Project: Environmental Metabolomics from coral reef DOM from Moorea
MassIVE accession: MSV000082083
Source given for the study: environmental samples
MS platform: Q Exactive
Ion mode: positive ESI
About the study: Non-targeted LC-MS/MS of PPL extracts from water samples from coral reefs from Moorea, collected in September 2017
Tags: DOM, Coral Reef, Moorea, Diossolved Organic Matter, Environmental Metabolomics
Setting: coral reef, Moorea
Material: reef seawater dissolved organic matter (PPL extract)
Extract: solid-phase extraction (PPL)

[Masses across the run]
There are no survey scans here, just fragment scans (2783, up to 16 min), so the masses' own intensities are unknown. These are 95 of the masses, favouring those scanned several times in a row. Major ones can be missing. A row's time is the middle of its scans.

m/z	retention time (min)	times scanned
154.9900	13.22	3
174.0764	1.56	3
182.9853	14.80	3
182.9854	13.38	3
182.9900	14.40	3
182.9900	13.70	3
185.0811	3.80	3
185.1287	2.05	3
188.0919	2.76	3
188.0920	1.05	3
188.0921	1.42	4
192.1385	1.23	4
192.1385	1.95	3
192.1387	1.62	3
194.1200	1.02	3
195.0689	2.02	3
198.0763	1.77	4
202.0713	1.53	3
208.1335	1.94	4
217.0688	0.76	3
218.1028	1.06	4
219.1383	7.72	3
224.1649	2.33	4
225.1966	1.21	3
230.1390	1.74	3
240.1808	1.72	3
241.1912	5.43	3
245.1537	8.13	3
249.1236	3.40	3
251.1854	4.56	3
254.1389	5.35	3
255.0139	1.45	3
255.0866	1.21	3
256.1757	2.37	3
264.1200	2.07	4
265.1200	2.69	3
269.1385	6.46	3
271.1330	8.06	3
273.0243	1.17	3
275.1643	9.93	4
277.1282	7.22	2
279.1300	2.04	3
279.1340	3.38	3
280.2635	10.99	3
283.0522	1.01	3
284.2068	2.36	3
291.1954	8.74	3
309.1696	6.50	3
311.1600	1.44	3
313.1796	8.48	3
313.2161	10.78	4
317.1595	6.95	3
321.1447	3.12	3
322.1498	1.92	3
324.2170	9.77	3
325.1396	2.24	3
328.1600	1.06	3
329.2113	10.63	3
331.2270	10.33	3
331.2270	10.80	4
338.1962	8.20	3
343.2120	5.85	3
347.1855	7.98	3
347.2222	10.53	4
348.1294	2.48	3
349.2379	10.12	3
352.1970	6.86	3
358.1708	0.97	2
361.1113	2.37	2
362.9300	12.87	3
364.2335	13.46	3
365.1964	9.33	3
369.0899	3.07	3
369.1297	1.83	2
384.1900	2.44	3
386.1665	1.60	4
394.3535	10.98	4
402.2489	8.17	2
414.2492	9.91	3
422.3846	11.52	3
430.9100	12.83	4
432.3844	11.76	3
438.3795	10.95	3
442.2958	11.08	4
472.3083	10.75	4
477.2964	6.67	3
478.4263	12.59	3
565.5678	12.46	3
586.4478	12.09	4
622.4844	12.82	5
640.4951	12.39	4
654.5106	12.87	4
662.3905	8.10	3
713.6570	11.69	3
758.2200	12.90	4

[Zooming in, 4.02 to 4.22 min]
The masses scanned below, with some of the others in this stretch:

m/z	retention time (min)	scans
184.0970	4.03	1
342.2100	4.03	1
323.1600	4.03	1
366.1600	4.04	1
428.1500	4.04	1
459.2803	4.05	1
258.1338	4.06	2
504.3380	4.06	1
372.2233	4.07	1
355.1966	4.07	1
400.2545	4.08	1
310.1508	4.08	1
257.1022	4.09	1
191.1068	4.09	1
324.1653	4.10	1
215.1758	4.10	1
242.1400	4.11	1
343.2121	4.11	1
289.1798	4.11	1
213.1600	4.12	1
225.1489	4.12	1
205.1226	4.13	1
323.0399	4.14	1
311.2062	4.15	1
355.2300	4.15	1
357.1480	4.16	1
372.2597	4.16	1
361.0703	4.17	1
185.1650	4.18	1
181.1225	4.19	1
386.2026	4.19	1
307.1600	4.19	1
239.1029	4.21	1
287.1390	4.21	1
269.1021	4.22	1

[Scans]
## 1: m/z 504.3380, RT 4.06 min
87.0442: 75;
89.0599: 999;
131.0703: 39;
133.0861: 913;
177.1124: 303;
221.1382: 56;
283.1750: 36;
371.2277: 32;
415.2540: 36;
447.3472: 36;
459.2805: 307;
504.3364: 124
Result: Tentatively CCOCCOCCOCCOCCOCCOCCOCCOCCOCCOCCO (C22H46O11, [M+NH4]+). Class: Organooxygen compounds.
Possible structures for C22H46O11 [M+NH4]+ (probability):
  CCOCCOCCOCCOCCOCCOCCOCCOCCOCCOCCO: 0.64
  OCCOCCOCCOCCOCCCCOCCOCCOCCOCCOCCO: 0.03
  something else: 0.33
Peak assignments:
  m/z 87.0442 C4H7O2+
  m/z 89.0599 C4H9O2+
  m/z 133.0861 C6H13O3+
  m/z 177.1124 C8H17O4+
  m/z 221.1382 C10H21O5+
  m/z 459.2805 C20H43O11+ (loss of C2H7N)
  m/z 504.3364 C22H50NO11+ (precursor)

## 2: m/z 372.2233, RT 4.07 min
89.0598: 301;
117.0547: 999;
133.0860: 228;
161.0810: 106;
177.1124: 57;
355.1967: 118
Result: [M+NH4]+ of C15H30O9, probably COC(=O)COCCOCCOCCOCCOCCOCCO. Class: Carboxylic acids and derivatives.
Possible structures for C15H30O9 [M+NH4]+ (probability):
  COC(=O)COCCOCCOCCOCCOCCOCCO: 0.73
  O=C(O)CCOCCOCCOCCOCCOCCOCCO: 0.05
  something else: 0.22
Peak assignments:
  m/z 89.0598 C4H9O2+ (*CCOCCO)
  m/z 117.0547 C5H9O3+
  m/z 133.0860 C6H13O3+ (*CCOCCOCCO)
  m/z 161.0810 C7H13O4+
  m/z 177.1124 C8H17O4+ (*CCOCCOCCOCCO)
  m/z 355.1967 C15H31O9+ (loss of NH3)

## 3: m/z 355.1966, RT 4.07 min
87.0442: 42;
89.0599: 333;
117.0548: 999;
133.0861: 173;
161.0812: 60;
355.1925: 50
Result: Appears at about the same time as scan 2, and the two masses fit one molecule, C15H30O9, as [M+NH4]+ there and [M+H]+ here. [M+H]+ of C15H30O9; a weak lead is COC(=O)COCCOCCOCCOCCOCCOCCO or something close to it. Class: Carboxylic acids and derivatives.
Possible structures for C15H30O9 [M+H]+ (probability):
  COC(=O)COCCOCCOCCOCCOCCOCCO: 0.27
  something else: 0.73
Peak assignments:
  m/z 87.0442 C4H7O2+
  m/z 89.0599 C4H9O2+
  m/z 117.0548 C5H9O3+
  m/z 133.0861 C6H13O3+
  m/z 161.0812 C7H13O4+
  m/z 355.1925 C15H31O9+ (precursor)

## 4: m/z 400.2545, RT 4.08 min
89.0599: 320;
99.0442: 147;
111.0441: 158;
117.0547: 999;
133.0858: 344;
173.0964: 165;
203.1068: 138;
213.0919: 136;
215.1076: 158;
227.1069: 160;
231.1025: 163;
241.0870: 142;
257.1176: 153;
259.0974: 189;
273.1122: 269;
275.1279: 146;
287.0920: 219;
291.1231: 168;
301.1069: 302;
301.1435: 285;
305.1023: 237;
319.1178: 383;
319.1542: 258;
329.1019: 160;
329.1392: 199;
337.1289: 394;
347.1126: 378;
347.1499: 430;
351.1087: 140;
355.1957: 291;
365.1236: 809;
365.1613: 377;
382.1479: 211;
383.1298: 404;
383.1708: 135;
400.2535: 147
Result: Ion C17H38NO9+, likely [M+NH4]+ of C17H34O9; structure open. Much of the strong signal is not assigned to this ion.

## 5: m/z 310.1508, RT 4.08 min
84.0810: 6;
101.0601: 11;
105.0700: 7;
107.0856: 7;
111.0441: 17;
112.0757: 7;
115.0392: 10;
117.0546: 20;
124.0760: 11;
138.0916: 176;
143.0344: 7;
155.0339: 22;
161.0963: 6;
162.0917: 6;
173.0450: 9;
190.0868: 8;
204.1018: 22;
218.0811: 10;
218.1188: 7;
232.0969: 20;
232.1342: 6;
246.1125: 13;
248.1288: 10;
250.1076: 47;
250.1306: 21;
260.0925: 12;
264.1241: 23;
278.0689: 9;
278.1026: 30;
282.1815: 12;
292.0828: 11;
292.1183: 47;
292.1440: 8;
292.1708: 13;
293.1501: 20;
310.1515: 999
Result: Mass differences fit C2H4O2 to 250.1306. Small ions: 138.0916 C8H12NO+, 117.0546 C5H9O3+, 115.0392 C5H7O3+, 111.0441 C6H7O2+, 101.0601 C5H9O2+. Candidate ion formulas, none certain: C12H24NO8+, score 0.10. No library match.

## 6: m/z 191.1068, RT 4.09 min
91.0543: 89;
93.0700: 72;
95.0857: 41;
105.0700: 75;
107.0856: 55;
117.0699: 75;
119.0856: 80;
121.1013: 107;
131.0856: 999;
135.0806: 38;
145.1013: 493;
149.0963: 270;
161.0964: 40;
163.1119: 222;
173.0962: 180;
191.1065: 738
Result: Composition C12H15O2+; not identified further. May be an in-source fragment.
Peak assignments:
  m/z 91.0543 C7H7+
  m/z 93.0700 C7H9+ (loss of C5H6O2)
  m/z 95.0857 C7H11+ (loss of C5H4O2)
  m/z 105.0700 C8H9+ (loss of C4H6O2)
  m/z 107.0856 C8H11+ (loss of C4H4O2)
  m/z 117.0699 C9H9+ (loss of C3H6O2)
  m/z 119.0856 C9H11+ (loss of C3H4O2)
  m/z 121.1013 C9H13+ (loss of C3H2O2)
  m/z 149.0963 C10H13O+ (loss of C2H2O)
  m/z 161.0964 C11H13O+ (loss of CH2O)
  m/z 163.1119 C11H15O+ (loss of CO)
  m/z 173.0962 C12H13O+ (loss of H2O)
  m/z 191.1065 C12H15O2+ (precursor)

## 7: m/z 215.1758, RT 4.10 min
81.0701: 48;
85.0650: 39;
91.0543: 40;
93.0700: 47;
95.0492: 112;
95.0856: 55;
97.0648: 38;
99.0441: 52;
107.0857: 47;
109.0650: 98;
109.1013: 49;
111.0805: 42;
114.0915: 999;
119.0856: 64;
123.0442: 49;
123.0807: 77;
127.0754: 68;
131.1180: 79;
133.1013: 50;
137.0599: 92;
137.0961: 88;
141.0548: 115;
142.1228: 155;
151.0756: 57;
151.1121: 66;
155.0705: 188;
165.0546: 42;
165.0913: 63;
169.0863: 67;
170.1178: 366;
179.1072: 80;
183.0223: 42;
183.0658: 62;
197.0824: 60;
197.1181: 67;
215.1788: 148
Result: Ion C11H23N2O2+, likely [M+H]+ of C11H22N2O2; structure open.
Peak assignments:
  m/z 81.0701 C6H9+
  m/z 93.0700 C7H9+
  m/z 95.0492 C6H7O+
  m/z 95.0856 C7H11+
  m/z 99.0441 C5H7O2+
  m/z 107.0857 C8H11+
  m/z 109.0650 C7H9O+
  m/z 109.1013 C8H13+
  m/z 111.0805 C7H11O+
  m/z 114.0915 C6H12NO+
  m/z 119.0856 C9H11+
  m/z 123.0807 C8H11O+
  m/z 127.0754 C7H11O2+ (loss of C4H12N2)
  m/z 131.1180 C6H15N2O+ (loss of C5H8O)
  m/z 133.1013 C10H13+
  m/z 137.0961 C9H13O+
  m/z 142.1228 C8H16NO+ (loss of C3H7NO)
  m/z 151.1121 C10H15O+
  m/z 170.1178 C9H16NO2+ (loss of C2H7N)

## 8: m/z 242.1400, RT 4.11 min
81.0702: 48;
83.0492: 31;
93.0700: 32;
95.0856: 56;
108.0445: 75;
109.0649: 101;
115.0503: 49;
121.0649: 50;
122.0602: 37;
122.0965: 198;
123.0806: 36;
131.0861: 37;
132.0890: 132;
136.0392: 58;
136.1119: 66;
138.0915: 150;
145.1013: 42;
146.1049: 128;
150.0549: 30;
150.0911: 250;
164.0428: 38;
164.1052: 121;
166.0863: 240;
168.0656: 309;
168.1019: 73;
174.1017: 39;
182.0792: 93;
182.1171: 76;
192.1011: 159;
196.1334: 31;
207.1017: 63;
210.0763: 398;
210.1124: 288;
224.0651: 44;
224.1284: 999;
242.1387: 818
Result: Ion C12H20NO4+, likely [M+H]+ of C12H19NO4; structure open.
Peak assignments:
  m/z 81.0702 C6H9+
  m/z 95.0856 C7H11+
  m/z 108.0445 C6H6NO+
  m/z 109.0649 C7H9O+
  m/z 121.0649 C8H9O+
  m/z 122.0965 C8H12N+
  m/z 136.1119 C9H14N+
  m/z 138.0915 C8H12NO+
  m/z 150.0911 C9H12NO+ (loss of C3H8O3)
  m/z 166.0863 C9H12NO2+ (loss of C3H8O2)
  m/z 168.0656 C8H10NO3+ (loss of C4H10O)
  m/z 168.1019 C9H14NO2+ (loss of C3H6O2)
  m/z 182.1171 C10H16NO2+ (loss of C2H4O2)
  m/z 207.1017 C12H15O3+ (loss of H2O + NH3)
  m/z 210.1124 C11H16NO3+ (loss of CH4O)
  m/z 224.1284 C12H18NO3+ (loss of H2O)
  m/z 242.1387 C12H20NO4+ (precursor)

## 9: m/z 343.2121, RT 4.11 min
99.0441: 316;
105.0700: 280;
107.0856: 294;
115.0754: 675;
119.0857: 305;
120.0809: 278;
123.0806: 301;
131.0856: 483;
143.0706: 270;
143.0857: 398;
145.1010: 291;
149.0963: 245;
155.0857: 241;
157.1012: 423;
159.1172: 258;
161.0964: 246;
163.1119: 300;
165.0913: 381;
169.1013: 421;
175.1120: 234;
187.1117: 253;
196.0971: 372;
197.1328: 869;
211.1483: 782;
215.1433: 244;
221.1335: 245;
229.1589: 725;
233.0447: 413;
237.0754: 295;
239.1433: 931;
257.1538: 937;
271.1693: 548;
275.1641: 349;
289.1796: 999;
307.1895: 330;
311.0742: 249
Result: Mass differences fit 3 H2O to 289.1796. Candidate ion formulas, none certain: C18H31O6+, score 0.66. If C18H31O6+: assigned ions: 289.1796 C18H25O3+, 275.1641 C17H23O3+, 271.1693 C18H23O2+, 257.1538 C17H21O2+, 239.1433 C17H19O+, 229.1589 C16H21O+, 215.1433 C15H19O+, 211.1483 C16H19+, 197.1328 C15H17+, 187.1117 C13H15O+, 175.1120 C12H15O+, 169.1013 C13H13+, 165.0913 C10H13O2+, 163.1119 C11H15O+, 161.0964 C11H13O+, 159.1172 C12H15+, 157.1012 C12H13+, 155.0857 C12H11+, 149.0963 C10H13O+, 143.0857 C11H11+, 143.0706 C7H11O3+, 123.0806 C8H11O+, 119.0857 C9H11+, 115.0754 C6H11O2+, 107.0856 C8H11+, 105.0700 C8H9+, 99.0441 C5H7O2+. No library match.

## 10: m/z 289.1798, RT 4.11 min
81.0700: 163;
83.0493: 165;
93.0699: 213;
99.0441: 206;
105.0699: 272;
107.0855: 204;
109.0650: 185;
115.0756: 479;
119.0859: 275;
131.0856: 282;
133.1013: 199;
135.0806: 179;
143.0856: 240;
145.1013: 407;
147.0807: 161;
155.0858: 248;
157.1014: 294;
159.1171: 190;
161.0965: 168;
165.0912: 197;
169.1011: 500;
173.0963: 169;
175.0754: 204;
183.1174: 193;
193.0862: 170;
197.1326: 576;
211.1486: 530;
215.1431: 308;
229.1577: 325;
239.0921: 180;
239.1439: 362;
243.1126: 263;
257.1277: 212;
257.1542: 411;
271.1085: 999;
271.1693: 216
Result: Composition C18H25O3+; not identified further.
Peak assignments:
  m/z 81.0700 C6H9+
  m/z 83.0493 C5H7O+
  m/z 93.0699 C7H9+
  m/z 99.0441 C5H7O2+
  m/z 105.0699 C8H9+
  m/z 107.0855 C8H11+
  m/z 109.0650 C7H9O+
  m/z 115.0756 C6H11O2+
  m/z 119.0859 C9H11+
  m/z 133.1013 C10H13+
  m/z 135.0806 C9H11O+
  m/z 143.0856 C11H11+
  m/z 147.0807 C10H11O+
  m/z 155.0858 C12H11+
  m/z 157.1014 C12H13+
  m/z 159.1171 C12H15+
  m/z 161.0965 C11H13O+
  m/z 165.0912 C10H13O2+
  m/z 169.1011 C13H13+
  m/z 173.0963 C12H13O+
  m/z 175.0754 C11H11O2+
  m/z 183.1174 C14H15+
  m/z 193.0862 C11H13O3+ (loss of C7H12)
  m/z 197.1326 C15H17+ (loss of C3H8O3)
  m/z 211.1486 C16H19+ (loss of C2H6O3)
  m/z 215.1431 C15H19O+ (loss of C3H6O2)
  m/z 239.1439 C17H19O+
  m/z 257.1542 C17H21O2+ (loss of CH4O)
  m/z 271.1693 C18H23O2+ (loss of H2O)

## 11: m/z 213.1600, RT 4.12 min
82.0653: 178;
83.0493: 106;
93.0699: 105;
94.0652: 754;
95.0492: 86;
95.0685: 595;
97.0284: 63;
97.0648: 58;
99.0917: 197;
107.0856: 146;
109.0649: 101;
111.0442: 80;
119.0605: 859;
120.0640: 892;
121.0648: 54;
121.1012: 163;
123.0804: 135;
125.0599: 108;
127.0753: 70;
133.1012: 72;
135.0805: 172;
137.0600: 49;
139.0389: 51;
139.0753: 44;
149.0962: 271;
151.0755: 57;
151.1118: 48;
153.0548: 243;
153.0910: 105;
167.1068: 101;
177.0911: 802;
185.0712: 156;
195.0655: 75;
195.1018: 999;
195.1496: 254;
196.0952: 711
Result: Composition C11H21N2O2+; not identified further. A better scan would help confirm this.

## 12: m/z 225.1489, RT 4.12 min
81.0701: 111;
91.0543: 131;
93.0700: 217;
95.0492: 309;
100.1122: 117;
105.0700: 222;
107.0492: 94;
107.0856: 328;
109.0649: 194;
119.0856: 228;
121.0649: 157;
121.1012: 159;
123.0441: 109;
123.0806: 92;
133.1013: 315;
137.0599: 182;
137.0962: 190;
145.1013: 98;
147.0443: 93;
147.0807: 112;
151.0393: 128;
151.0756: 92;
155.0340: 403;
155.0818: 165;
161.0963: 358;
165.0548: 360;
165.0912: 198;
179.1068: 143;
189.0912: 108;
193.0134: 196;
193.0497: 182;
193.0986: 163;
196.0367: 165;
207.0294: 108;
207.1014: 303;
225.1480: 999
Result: Ion C13H21O3+, likely [M+H]+ of C13H20O3; structure open.
Peak assignments:
  m/z 81.0701 C6H9+
  m/z 91.0543 C7H7+
  m/z 93.0700 C7H9+
  m/z 95.0492 C6H7O+
  m/z 105.0700 C8H9+
  m/z 107.0492 C7H7O+
  m/z 107.0856 C8H11+
  m/z 109.0649 C7H9O+
  m/z 119.0856 C9H11+
  m/z 121.0649 C8H9O+
  m/z 121.1012 C9H13+
  m/z 123.0441 C7H7O2+
  m/z 123.0806 C8H11O+
  m/z 133.1013 C10H13+ (loss of C3H8O3)
  m/z 137.0599 C8H9O2+ (loss of C5H12O)
  m/z 137.0962 C9H13O+ (loss of C4H8O2)
  m/z 147.0807 C10H11O+
  m/z 151.0756 C9H11O2+ (loss of C4H10O)
  m/z 161.0963 C11H13O+
  m/z 165.0912 C10H13O2+ (loss of C3H8O)
  m/z 179.1068 C11H15O2+ (loss of C2H6O)
  m/z 225.1480 C13H21O3+ (precursor)

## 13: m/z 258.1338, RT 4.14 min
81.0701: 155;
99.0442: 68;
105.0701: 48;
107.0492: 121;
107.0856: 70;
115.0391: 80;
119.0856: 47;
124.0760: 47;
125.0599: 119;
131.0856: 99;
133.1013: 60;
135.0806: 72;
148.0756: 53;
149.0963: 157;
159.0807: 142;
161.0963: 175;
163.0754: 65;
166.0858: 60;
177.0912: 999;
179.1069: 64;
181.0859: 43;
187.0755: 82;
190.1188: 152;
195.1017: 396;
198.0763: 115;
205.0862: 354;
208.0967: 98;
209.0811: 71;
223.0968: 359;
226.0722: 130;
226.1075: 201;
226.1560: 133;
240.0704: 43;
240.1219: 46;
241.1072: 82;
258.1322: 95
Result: Composition C12H20NO5+; not identified further.
Peak assignments:
  m/z 81.0701 C6H9+
  m/z 99.0442 C5H7O2+
  m/z 105.0701 C8H9+
  m/z 107.0492 C7H7O+
  m/z 107.0856 C8H11+
  m/z 115.0391 C5H7O3+
  m/z 119.0856 C9H11+
  m/z 125.0599 C7H9O2+
  m/z 133.1013 C10H13+
  m/z 135.0806 C9H11O+
  m/z 149.0963 C10H13O+
  m/z 159.0807 C11H11O+
  m/z 161.0963 C11H13O+
  m/z 163.0754 C10H11O2+
  m/z 166.0858 C9H12NO2+ (loss of C3H8O3)
  m/z 177.0912 C11H13O2+
  m/z 179.1069 C11H15O2+ (loss of CH5NO3)
  m/z 181.0859 C10H13O3+ (loss of C2H7NO2)
  m/z 187.0755 C12H11O2+
  m/z 195.1017 C11H15O3+ (loss of CH5NO2)
  m/z 198.0763 C9H12NO4+ (loss of C3H8O)
  m/z 205.0862 C12H13O3+ (loss of 2 H2O + NH3)
  m/z 208.0967 C11H14NO3+
  m/z 209.0811 C11H13O4+
  m/z 223.0968 C12H15O4+ (loss of H2O + NH3)
  m/z 226.1075 C11H16NO4+ (loss of CH4O)
  m/z 241.1072 C12H17O5+ (loss of NH3)
  m/z 258.1322 C12H20NO5+ (precursor)

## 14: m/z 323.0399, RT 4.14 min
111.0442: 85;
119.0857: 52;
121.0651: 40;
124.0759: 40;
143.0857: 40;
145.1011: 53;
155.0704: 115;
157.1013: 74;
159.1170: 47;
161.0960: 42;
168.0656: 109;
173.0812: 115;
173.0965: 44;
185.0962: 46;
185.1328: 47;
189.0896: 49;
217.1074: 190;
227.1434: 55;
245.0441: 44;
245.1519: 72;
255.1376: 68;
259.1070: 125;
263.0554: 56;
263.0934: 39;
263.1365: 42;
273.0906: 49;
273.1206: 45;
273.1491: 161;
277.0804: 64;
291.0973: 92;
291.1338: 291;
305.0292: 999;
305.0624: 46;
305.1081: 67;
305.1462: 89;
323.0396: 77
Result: Mass differences fit H2O to 305.0292. Candidate ion formulas, none certain: C14H11O9+, score 0.66. If right, neutral C14H10O9, [M+H]+. If C14H11O9+: assigned ions: 305.0292 C14H9O8+, 245.0441 C13H9O5+, 111.0442 C6H7O2+. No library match.

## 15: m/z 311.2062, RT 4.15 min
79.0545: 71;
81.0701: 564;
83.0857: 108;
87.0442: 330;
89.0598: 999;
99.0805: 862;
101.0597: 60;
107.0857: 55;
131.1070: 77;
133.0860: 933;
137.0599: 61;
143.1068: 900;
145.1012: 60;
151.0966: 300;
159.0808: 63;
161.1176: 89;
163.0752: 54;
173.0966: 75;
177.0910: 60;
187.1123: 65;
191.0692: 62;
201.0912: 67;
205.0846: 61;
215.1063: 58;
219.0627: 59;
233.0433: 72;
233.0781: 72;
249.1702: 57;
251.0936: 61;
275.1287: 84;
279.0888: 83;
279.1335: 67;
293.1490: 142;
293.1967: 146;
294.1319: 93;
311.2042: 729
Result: Mass differences fit H2O to 293.1967. Candidate ion formulas, none certain: C14H31O7+, score 0.69. If right, neutral C14H30O7, [M+H]+. If C14H31O7+: assigned product ions: 293.1967 C14H29O6+, 249.1702 C12H25O5+, 163.0752 C10H11O2+, 161.1176 C8H17O3+, 159.0808 C11H11O+, 151.0966 C6H15O4+, 143.1068 C8H15O2+, 137.0599 C8H9O2+, 133.0860 C6H13O3+, 131.1070 C7H15O2+, 107.0857 C8H11+, 101.0597 C5H9O2+, 99.0805 C6H11O+, 89.0598 C4H9O2+, 87.0442 C4H7O2+, 83.0857 C6H11+, 81.0701 C6H9+, 79.0545 C6H7+. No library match.

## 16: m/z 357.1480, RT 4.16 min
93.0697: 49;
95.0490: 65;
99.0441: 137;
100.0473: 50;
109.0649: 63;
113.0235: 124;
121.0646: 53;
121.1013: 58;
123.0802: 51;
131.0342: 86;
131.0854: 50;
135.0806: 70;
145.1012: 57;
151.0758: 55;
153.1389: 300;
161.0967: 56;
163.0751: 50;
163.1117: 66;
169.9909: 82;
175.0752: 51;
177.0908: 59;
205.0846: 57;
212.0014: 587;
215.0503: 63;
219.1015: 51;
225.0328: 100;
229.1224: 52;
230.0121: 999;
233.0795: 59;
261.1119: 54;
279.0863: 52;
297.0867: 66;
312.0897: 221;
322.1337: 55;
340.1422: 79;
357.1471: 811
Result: Mass differences fit C2H7N to 312.0897. Candidate ion formulas, none certain: C16H25N2O5S+, score 0.52; C19H22ClN4O+, score 0.42. If right, neutral C16H24N2O5S, [M+H]+. If C16H25N2O5S+: peaks explained: 312.0897 C14H18NO5S+, 261.1119 C15H17O4+, 230.0121 C8H8NO5S+, 229.1224 C15H17O2+, 225.0328 C9H9N2O3S+, 219.1015 C13H15O3+, 212.0014 C8H6NO4S+, 177.0908 C11H13O2+, 175.0752 C11H11O2+, 169.9909 C6H4NO3S+, 163.1117 C11H15O+, 163.0751 C10H11O2+, 161.0967 C11H13O+, 153.1389 C9H17N2+, 151.0758 C9H11O2+, 135.0806 C9H11O+, 131.0342 C5H7O4+, 123.0802 C8H11O+, 121.1013 C9H13+, 121.0646 C8H9O+, 113.0235 C5H5O3+, 109.0649 C7H9O+, 99.0441 C5H7O2+, 95.0490 C6H7O+, 93.0697 C7H9+. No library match.

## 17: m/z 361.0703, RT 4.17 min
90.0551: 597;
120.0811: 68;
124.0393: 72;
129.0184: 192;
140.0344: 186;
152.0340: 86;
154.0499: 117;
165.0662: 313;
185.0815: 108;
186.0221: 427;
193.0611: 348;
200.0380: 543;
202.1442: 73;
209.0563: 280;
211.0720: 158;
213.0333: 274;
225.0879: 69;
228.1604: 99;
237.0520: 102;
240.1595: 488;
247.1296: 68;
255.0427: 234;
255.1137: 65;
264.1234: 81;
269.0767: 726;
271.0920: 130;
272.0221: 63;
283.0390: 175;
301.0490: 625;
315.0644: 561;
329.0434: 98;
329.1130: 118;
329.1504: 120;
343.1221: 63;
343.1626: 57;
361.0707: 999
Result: Tentative composition C13H17N2O8S+.
Peak assignments:
  m/z 90.0551 C3H8NO2+
  m/z 120.0811 C8H10N+
  m/z 124.0393 C6H6NO2+
  m/z 129.0184 C5H5O4+
  m/z 140.0344 C6H6NO3+
  m/z 152.0340 C7H6NO3+
  m/z 154.0499 C7H8NO3+
  m/z 165.0662 C8H9N2O2+
  m/z 185.0815 C9H13O4+
  m/z 186.0221 C7H8NO3S+
  m/z 193.0611 C9H9N2O3+
  m/z 200.0380 C8H10NO3S+
  m/z 209.0563 C9H9N2O4+
  m/z 211.0720 C9H11N2O4+
  m/z 213.0333 C8H9N2O3S+
  m/z 225.0879 C10H13N2O4+
  m/z 255.0427 C10H11N2O4S+
  m/z 269.0767 C11H13N2O6+ (loss of C2H4O2S)
  m/z 271.0920 C11H15N2O6+ (loss of C2H2O2S)
  m/z 272.0221 C10H10NO6S+ (loss of C3H7NO2)
  m/z 283.0390 C11H11N2O5S+ (loss of C2H6O3)
  m/z 301.0490 C11H13N2O6S+ (loss of C2H4O2)
  m/z 315.0644 C12H15N2O6S+ (loss of CH2O2)
  m/z 329.0434 C12H13N2O7S+ (loss of CH4O)
  m/z 361.0707 C13H17N2O8S+ (precursor)

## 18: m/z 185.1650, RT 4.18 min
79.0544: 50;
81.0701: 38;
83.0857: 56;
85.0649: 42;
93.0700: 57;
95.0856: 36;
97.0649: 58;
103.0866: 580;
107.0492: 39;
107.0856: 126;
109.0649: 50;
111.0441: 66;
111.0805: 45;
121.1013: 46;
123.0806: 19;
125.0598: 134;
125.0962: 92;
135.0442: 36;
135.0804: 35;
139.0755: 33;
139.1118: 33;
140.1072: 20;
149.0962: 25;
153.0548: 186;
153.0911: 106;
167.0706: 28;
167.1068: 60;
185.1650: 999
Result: Composition C10H21N2O+; not identified further.
Peak assignments:
  m/z 79.0544 C6H7+
  m/z 81.0701 C6H9+
  m/z 83.0857 C6H11+
  m/z 85.0649 C5H9O+
  m/z 93.0700 C7H9+
  m/z 95.0856 C7H11+ (loss of C3H10N2O)
  m/z 97.0649 C6H9O+ (loss of C4H12N2)
  m/z 103.0866 C4H11N2O+ (loss of C6H10)
  m/z 107.0856 C8H11+
  m/z 111.0805 C7H11O+ (loss of C3H10N2)
  m/z 121.1013 C9H13+
  m/z 125.0962 C8H13O+ (loss of C2H8N2)
  m/z 139.1118 C9H15O+ (loss of CH6N2)
  m/z 185.1650 C10H21N2O+ (precursor)

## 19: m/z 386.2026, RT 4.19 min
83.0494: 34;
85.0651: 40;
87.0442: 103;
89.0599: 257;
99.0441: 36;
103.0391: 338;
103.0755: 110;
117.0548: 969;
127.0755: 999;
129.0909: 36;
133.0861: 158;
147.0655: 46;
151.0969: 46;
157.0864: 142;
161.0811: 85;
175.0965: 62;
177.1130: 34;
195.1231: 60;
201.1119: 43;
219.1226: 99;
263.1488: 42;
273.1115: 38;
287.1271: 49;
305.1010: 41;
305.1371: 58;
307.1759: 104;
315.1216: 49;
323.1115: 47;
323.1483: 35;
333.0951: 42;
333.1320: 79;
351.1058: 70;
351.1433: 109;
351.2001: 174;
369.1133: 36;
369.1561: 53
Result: Tentative composition C15H32NO10+.
Peak assignments:
  m/z 87.0442 C4H7O2+
  m/z 89.0599 C4H9O2+
  m/z 103.0391 C4H7O3+
  m/z 103.0755 C5H11O2+
  m/z 117.0548 C5H9O3+
  m/z 127.0755 C7H11O2+
  m/z 133.0861 C6H13O3+
  m/z 147.0655 C6H11O4+
  m/z 151.0969 C6H15O4+
  m/z 157.0864 C8H13O3+
  m/z 161.0811 C7H13O4+
  m/z 175.0965 C8H15O4+
  m/z 195.1231 C8H19O5+
  m/z 201.1119 C10H17O4+
  m/z 219.1226 C10H19O5+
  m/z 263.1488 C12H23O6+
  m/z 307.1759 C14H27O7+ (loss of CH5NO3)

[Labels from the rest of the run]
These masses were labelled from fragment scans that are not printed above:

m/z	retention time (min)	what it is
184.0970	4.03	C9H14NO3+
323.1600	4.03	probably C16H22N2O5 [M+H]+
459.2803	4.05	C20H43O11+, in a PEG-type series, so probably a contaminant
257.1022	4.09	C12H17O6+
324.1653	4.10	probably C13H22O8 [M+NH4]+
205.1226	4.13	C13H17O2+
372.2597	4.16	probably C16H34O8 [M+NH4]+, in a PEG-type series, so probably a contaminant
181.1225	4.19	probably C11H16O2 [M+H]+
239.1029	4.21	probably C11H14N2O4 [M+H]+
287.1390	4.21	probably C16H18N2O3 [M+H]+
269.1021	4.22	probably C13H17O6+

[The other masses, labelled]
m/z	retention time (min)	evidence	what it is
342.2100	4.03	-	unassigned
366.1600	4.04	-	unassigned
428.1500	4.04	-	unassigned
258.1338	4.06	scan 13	C12H20NO5+
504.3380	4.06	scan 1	tentatively CCOCCOCCOCCOCCOCCOCCOCCOCCOCCOCCO, C22H46O11 [M+NH4]+, usually a lab contaminant
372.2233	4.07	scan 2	likely COC(=O)COCCOCCOCCOCCOCCOCCO, C15H30O9 [M+NH4]+, usually a lab contaminant
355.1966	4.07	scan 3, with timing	probably [M+H]+ of the molecule that gives 372.2233 (likely COC(=O)COCCOCCOCCOCCOCCOCCO), usually a lab contaminant
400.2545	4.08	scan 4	probably C17H34O9 [M+NH4]+ (the spectrum may be mixed)
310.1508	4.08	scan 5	unassigned
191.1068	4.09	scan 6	C12H15O2+
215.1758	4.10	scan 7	probably C11H22N2O2 [M+H]+
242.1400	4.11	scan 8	probably C12H19NO4 [M+H]+
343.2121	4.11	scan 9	unassigned
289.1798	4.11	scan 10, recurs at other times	C18H25O3+ (perhaps background, or a peak's tail)
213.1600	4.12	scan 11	probably C11H21N2O2+
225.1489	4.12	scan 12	probably C13H20O3 [M+H]+
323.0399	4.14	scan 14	unassigned
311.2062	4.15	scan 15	unassigned
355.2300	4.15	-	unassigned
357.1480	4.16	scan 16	unassigned
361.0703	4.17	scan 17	tentatively C13H17N2O8S+
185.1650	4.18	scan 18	C10H21N2O+
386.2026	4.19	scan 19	tentatively C15H32NO10+
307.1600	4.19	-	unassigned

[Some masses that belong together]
- At 4.07 min, 2 masses probably come from one molecule, likely COC(=O)COCCOCCOCCOCCOCCOCCO (C15H30O9), usually a lab contaminant: 372.2233 [M+NH4]+ and 355.1966 [M+H]+.